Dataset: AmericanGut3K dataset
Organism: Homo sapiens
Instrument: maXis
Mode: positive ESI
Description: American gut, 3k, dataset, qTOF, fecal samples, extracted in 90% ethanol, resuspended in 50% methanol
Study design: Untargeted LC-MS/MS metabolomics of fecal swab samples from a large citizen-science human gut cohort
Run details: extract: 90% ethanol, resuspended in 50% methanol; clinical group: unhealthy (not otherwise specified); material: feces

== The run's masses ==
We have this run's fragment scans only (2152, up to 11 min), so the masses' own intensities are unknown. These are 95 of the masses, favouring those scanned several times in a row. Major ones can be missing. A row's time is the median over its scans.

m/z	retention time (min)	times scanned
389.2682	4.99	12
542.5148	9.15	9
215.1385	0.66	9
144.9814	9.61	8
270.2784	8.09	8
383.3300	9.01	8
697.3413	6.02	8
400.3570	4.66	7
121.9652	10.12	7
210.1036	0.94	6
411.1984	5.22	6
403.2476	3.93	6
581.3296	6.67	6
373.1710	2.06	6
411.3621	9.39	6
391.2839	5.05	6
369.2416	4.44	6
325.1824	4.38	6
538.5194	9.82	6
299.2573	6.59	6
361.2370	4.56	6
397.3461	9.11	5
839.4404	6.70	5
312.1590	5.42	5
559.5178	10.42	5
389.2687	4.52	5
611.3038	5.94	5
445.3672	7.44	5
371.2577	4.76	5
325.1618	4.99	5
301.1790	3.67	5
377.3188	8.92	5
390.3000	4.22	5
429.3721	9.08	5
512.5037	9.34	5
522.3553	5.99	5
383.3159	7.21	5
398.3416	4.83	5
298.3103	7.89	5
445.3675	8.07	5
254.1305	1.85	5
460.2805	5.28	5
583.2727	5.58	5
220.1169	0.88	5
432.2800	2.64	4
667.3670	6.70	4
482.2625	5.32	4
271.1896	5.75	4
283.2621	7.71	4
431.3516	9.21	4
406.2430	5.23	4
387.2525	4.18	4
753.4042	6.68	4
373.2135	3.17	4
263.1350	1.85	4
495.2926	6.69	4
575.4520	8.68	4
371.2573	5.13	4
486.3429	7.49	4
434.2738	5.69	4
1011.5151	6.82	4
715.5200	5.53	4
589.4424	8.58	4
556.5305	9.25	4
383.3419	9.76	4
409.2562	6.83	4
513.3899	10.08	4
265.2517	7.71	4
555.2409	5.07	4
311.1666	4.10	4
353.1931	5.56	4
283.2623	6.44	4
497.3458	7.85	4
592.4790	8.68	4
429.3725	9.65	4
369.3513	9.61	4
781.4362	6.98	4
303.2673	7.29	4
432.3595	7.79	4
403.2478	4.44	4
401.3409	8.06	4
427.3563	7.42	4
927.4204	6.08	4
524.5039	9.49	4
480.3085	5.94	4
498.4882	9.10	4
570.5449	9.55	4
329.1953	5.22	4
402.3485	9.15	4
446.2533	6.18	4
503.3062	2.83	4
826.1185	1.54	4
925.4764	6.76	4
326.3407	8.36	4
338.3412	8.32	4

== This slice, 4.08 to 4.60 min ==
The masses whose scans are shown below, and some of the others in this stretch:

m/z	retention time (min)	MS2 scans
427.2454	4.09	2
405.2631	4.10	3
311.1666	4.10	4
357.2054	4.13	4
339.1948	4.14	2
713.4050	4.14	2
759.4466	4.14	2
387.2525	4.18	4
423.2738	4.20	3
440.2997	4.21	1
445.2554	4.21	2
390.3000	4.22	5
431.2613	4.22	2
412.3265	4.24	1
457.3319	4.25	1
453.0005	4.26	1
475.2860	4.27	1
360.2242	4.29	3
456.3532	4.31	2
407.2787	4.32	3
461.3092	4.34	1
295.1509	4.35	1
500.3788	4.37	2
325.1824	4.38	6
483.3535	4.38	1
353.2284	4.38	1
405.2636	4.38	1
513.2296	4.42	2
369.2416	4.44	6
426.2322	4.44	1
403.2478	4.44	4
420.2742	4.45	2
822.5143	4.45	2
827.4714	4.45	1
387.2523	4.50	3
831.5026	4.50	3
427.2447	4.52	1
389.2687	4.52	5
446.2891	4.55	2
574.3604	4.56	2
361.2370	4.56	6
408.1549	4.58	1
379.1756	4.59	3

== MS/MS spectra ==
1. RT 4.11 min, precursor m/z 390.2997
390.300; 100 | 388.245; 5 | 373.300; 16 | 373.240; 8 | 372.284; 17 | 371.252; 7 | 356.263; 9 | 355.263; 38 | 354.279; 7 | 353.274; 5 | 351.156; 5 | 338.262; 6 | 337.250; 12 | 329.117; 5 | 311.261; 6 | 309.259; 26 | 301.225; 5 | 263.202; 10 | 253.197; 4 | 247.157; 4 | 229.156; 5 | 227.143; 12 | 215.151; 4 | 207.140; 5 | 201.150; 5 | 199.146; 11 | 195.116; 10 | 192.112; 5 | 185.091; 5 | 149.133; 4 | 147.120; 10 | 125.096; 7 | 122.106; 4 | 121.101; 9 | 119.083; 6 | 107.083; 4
Composition C24H40NO3+; not identified further. This scan alone may not settle the call.

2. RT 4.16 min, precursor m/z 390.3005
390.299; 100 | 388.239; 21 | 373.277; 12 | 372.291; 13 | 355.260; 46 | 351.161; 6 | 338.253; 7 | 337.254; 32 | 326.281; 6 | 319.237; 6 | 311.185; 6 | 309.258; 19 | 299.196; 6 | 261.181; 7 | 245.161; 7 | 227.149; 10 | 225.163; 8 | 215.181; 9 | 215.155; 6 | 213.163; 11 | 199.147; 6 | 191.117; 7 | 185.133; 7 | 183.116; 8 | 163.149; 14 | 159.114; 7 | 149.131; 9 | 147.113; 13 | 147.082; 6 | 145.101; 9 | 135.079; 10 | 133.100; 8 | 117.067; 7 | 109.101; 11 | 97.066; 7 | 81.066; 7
Composition C24H40NO3+; not identified further. This scan alone may not settle the call.

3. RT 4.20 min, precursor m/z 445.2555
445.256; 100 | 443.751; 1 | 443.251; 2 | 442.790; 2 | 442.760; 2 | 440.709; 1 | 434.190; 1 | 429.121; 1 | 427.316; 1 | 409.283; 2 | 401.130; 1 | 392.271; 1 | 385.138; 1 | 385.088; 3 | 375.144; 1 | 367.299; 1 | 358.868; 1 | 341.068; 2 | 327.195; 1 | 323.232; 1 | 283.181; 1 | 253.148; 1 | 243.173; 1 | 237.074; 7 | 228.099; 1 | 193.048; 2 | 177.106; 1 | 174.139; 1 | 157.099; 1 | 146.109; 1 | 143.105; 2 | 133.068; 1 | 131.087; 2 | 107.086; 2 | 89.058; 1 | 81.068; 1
Best ion formula, uncertain: C24H38NaO6+.

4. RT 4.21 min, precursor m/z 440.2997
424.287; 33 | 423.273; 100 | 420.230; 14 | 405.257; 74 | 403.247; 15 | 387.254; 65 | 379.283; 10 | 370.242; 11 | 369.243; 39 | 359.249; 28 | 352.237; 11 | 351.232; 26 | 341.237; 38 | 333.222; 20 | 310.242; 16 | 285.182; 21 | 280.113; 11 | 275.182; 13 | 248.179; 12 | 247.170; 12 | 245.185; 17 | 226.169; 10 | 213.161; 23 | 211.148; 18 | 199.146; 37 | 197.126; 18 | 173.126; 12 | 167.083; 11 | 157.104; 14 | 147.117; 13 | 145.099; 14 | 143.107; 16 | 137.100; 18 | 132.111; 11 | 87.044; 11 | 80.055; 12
Best ion formula, uncertain: C24H42NO6+. This ion alone may not settle the call.

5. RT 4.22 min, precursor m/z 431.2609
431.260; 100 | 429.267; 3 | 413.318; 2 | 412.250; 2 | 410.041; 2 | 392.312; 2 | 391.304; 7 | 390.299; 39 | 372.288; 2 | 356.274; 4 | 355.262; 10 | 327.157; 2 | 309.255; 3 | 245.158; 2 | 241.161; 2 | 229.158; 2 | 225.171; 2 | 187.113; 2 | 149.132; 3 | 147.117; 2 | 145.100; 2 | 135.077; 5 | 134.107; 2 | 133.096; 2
Composition C20H40NaO8+; not identified further. This ion alone may not settle the call.

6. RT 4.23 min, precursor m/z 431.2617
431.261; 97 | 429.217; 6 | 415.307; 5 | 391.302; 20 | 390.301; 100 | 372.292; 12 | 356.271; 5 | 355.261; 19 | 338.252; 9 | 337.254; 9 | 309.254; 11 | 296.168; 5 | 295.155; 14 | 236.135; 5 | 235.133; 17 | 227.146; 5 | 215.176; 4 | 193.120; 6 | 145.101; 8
Best ion formula, uncertain: C20H40NaO8+. This ion alone may not settle the call. Much of the strong signal is not assigned to this ion.

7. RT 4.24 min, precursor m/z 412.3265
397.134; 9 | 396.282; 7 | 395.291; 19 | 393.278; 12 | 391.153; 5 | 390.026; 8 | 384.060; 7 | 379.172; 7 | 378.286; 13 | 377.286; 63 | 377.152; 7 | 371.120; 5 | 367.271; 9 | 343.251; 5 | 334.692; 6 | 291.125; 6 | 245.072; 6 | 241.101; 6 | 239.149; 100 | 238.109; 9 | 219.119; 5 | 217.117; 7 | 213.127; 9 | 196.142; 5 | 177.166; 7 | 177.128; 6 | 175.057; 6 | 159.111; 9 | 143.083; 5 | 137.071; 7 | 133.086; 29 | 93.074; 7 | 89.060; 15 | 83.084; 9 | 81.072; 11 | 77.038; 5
Best ion formula, uncertain: C20H46NO7+.
Peak formulas, by exact mass:
  377.286 C20H41O6+
  239.149 C10H23O6+
  133.086 C6H13O3+
  89.060 C4H9O2+
  83.084 C6H11+
  77.038 C6H5+
Ranked candidates for C20H42O7 [M+NH4]+:
  CCCCCCCCOCCOCCOCCOCCOCCOCCO (0.21)
  CCCCCCCCC(O)COCCOCCOCCOCCOCCO (0.12)
  CCCCC(CCC)OCCOCCOCCOCCOCCOCCO (0.05)
  something else (0.62)

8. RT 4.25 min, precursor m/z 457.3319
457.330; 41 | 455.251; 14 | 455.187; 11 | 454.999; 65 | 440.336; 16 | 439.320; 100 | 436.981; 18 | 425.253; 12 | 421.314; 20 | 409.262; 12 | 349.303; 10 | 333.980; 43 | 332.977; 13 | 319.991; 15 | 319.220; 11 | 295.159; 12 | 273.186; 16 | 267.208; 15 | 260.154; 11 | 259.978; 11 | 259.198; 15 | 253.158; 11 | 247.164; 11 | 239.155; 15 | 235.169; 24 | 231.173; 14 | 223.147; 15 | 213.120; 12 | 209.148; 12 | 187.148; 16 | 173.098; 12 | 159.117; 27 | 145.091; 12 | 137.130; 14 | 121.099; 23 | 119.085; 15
Best ion formula, uncertain: C29H45O4+. Much of the strong signal is not assigned to this ion.

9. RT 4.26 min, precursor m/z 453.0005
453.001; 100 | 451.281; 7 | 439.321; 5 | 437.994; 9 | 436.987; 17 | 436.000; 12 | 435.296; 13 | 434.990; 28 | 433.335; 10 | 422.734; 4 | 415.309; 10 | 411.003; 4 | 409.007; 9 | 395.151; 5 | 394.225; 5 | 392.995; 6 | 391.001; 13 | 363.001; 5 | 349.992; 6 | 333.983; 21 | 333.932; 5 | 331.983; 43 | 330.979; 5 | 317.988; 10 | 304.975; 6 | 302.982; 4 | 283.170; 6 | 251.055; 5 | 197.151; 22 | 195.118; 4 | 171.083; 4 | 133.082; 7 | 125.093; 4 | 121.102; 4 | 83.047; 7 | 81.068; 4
Precursor loses H2O to 434.990, CO2 to 409.007. Formula: undetermined. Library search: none.

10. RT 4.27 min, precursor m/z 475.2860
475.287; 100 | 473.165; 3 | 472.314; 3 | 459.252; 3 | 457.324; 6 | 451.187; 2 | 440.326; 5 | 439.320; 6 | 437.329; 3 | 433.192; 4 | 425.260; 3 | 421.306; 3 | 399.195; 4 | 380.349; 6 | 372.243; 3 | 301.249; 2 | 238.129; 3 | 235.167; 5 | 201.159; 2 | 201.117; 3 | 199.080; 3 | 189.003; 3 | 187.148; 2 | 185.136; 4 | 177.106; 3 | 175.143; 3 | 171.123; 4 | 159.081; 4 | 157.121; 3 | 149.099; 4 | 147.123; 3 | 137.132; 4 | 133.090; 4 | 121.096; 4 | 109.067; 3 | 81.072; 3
Best ion formula, uncertain: C22H44NaO9+. This ion alone may not settle the call.

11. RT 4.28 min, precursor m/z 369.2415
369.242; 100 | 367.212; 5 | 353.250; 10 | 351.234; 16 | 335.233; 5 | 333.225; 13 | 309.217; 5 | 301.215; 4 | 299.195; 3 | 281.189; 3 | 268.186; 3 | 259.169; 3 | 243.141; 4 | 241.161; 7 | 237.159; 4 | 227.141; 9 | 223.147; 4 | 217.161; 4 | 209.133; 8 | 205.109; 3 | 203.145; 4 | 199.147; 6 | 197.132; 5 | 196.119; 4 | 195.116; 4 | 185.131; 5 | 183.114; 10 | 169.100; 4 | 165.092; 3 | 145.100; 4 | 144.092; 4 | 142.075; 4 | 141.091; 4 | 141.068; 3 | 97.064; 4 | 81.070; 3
Composition C24H33O3+; not identified further. May be an in-source fragment.

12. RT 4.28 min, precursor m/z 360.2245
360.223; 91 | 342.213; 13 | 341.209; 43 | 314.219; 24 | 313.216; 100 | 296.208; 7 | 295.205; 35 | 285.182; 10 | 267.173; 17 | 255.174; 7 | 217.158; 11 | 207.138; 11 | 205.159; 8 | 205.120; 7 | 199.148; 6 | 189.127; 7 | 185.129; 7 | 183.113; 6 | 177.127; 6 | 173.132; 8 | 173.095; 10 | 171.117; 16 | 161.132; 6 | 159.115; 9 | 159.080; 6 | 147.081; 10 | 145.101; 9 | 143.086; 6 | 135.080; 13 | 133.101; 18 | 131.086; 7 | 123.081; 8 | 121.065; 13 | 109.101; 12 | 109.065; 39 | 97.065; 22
By mass alone: 173.132 C13H17+, 161.132 C12H17+, 145.101 C11H13+, 143.086 C11H11+, 135.080 C9H11O+, 133.101 C10H13+, 123.081 C8H11O+, 121.065 C8H9O+, 109.101 C8H13+, 109.065 C7H9O+, 97.065 C6H9O+. Formula: undetermined. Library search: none.

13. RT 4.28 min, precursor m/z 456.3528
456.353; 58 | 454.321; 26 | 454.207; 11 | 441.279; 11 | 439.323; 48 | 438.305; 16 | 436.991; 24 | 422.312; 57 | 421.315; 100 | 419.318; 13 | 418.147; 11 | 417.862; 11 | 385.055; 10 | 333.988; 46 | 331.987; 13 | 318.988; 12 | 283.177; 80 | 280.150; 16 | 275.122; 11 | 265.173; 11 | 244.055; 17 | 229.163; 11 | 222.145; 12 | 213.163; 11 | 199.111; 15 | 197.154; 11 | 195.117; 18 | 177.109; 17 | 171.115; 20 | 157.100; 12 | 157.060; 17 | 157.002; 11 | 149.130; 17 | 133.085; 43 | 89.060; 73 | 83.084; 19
Precursor loses NH3 to 439.323, H2O + NH3 to 421.315. By mass alone: 171.115 C13H15+, 157.100 C12H13+, 157.060 C6H9N2O3+, 89.060 C4H9O2+, 83.084 C6H11+. Commonly read as 89.060 (polyethylene glycol unit), though other structures fit. Formula: undetermined. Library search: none.

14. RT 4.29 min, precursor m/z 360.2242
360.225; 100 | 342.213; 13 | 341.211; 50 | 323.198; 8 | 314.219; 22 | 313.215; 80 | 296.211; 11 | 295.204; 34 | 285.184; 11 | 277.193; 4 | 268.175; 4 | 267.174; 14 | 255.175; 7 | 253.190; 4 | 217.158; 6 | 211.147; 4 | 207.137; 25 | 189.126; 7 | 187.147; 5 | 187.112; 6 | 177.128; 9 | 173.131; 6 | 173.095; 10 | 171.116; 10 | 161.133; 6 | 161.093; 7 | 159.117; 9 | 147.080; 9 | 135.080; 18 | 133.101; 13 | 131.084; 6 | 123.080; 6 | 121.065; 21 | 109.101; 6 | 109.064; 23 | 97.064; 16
By mass alone: 173.131 C13H17+, 159.117 C12H15+, 135.080 C9H11O+, 133.101 C10H13+, 121.065 C8H9O+, 109.101 C8H13+. Formula: undetermined. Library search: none.

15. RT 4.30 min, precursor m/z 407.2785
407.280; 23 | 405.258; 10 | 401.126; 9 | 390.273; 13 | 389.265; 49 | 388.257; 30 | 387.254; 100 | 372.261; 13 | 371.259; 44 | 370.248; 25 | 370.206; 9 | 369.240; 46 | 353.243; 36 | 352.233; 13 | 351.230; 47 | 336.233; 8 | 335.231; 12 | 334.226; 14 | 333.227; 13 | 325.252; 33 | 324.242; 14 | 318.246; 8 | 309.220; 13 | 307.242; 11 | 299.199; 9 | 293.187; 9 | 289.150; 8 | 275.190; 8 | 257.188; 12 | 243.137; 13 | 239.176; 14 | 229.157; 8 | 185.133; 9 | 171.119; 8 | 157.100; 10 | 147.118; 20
C24H39O5+; most likely C24H38O5 as [M+H]+. No structure assigned.

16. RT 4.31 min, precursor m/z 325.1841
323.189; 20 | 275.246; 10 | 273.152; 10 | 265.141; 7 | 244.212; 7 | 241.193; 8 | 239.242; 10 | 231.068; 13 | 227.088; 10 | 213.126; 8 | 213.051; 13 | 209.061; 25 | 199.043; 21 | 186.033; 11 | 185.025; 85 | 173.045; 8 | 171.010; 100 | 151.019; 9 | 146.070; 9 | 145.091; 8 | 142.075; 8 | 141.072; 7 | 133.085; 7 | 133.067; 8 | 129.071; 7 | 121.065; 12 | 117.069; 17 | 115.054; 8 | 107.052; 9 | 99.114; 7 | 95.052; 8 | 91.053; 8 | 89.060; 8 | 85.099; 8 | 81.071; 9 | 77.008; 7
Best ion formula, uncertain: C18H29O3S+. This scan alone may not settle the call.
Peak formulas, by exact mass:
  273.152 C14H25O3S+
  241.193 C18H25+
  227.088 C15H15S+
  213.126 C15H17O+
  209.061 C11H13O2S+
  186.033 C8H10O3S+•
  185.025 C8H9O3S+
  171.010 C7H7O3S+
  151.019 C8H7OS+
  141.072 C8H13S+
  133.067 C6H13OS+
  117.069 C9H9+
  115.054 C9H7+
  107.052 C4H11OS+
  91.053 C7H7+

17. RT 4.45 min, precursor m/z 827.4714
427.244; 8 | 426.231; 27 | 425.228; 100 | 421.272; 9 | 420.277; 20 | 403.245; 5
[2M+Na]+ of C24H34O5; probably Dehydrocholic acid, CC(CCC(=O)O)C1CCC2C3C(=O)CC4CC(=O)CCC4(C)C3CC(=O)C12C or a near isomer. Likely class: Steroids and steroid derivatives. This ion alone may not settle the call.
Peak formulas, by exact mass:
  421.272 C28H37O3+

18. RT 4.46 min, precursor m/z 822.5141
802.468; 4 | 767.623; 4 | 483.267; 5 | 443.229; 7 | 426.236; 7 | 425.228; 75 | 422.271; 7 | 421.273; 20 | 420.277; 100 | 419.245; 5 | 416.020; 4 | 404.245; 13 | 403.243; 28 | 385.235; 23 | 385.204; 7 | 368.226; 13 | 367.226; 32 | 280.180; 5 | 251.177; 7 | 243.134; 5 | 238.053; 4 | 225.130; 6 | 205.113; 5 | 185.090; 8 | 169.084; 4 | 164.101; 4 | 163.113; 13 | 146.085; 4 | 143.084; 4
Comes out with scan 17, and the two masses fit one molecule, C24H34O5, as [2M+Na]+ there and [2M+NH4]+ here. [2M+NH4]+ of C24H34O5; probably Dehydrocholic acid, CC(CCC(=O)O)C1CCC2C3C(=O)CC4CC(=O)CCC4(C)C3CC(=O)C12C or a near isomer. Likely class: Steroids and steroid derivatives. This ion alone may not settle the call.
Peak formulas, by exact mass:
  425.228 C26H33O5+
  422.271 C20H40NO8+
  421.273 C28H37O3+
  420.277 C32H36+•
  403.243 C24H35O5+
  385.235 C24H33O4+
  385.204 C16H33O10+
  368.226 C16H34NO8+
  367.226 C24H31O3+
  251.177 C19H23+
  238.053 C7H12NO8+
  143.084 C11H11+

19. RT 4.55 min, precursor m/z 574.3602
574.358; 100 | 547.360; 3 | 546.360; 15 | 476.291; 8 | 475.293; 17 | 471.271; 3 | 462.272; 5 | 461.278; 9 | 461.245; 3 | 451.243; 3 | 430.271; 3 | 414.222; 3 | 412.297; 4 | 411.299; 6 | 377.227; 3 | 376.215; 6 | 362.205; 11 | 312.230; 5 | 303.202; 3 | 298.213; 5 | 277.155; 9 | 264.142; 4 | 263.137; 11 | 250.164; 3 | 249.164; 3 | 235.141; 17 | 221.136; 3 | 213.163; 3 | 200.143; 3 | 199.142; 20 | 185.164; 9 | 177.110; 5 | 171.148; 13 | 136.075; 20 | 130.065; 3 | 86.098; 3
Best ion formula, uncertain: C30H48N5O6+. Likely class: Carboxylic acids and derivatives.
Peak formulas, by exact mass:
  574.358 precursor
  546.360 C29H48N5O5+
  462.272 C28H36N3O3+
  461.278 C29H37N2O3+
  414.222 C22H30N4O4+•
  412.297 C27H40O3+•
  411.299 C26H39N2O2+
  376.215 C15H30N5O6+
  362.205 C19H28N3O4+
  312.230 C21H30NO+
  303.202 C13H27N4O4+
  277.155 C18H19N3+•
  263.137 C14H19N2O3+
  249.164 C19H21+
  213.163 C16H21+
  199.142 C10H19N2O2+
  185.164 C10H21N2O+
  171.148 C9H19N2O+
  136.075 C8H10NO+
  130.065 C9H8N+

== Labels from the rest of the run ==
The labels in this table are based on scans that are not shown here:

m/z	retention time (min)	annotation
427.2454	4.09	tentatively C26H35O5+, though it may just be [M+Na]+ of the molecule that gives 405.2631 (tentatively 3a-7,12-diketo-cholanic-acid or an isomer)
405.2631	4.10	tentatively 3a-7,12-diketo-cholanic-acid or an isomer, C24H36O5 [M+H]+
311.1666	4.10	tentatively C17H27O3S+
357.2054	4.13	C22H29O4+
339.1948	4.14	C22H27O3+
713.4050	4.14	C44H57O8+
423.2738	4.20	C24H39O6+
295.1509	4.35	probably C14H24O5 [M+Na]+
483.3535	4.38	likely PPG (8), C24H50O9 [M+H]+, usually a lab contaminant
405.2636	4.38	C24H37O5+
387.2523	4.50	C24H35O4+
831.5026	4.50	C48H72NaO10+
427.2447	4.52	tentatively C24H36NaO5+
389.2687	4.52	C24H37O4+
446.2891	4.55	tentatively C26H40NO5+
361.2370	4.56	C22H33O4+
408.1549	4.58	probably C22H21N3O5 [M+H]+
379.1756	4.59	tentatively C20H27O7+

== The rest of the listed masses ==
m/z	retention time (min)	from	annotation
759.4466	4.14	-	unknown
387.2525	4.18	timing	probably [M+H-H2O]+ of the molecule that gives 405.2631 (tentatively 3a-7,12-diketo-cholanic-acid or an isomer)
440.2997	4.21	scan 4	tentatively C24H42NO6+
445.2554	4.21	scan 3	tentatively C24H38NaO6+
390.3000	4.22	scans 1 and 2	probably C24H40NO3+
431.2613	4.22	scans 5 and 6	probably C20H40NaO8+
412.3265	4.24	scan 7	tentatively C20H46NO7+
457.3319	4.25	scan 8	tentatively C29H45O4+ (the spectrum may be mixed)
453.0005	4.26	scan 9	unknown
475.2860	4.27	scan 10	tentatively C22H44NaO9+
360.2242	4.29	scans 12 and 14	unknown
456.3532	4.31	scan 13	unknown
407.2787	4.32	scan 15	probably C24H38O5 [M+H]+
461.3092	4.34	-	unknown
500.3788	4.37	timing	probably [M+NH4]+ of the molecule that gives 483.3535 (likely PPG (8)), usually a lab contaminant
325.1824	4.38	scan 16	tentatively C18H29O3S+
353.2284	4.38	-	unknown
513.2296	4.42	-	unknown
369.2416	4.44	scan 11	probably C24H33O3+
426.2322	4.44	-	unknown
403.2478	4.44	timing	probably [M+H]+ of the molecule that gives 822.5143 (likely Dehydrocholic acid or an isomer)
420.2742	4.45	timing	probably [M+NH4]+ of the molecule that gives 822.5143 (likely Dehydrocholic acid or an isomer)
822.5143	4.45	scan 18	likely Dehydrocholic acid or an isomer, C24H34O5 [2M+NH4]+
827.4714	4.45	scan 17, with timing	probably [2M+Na]+ of the molecule that gives 822.5143 (likely Dehydrocholic acid or an isomer)
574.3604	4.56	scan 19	tentatively C30H48N5O6+

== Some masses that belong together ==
- At 4.10 min, 2 masses probably come from one molecule, tentatively 3a-7,12-diketo-cholanic-acid or an isomer (C24H36O5): 405.2631 [M+H]+ and 387.2525 [M+H-H2O]+.
- At 4.38 min, 2 masses probably come from one molecule, likely PPG (8) (C24H50O9), usually a lab contaminant: 483.3535 [M+H]+ and 500.3788 [M+NH4]+.
- At 4.45 min, 4 masses probably come from one molecule, likely Dehydrocholic acid or an isomer (C24H34O5): 822.5143 [2M+NH4]+, 403.2478 [M+H]+, 420.2742 [M+NH4]+ and 827.4714 [2M+Na]+.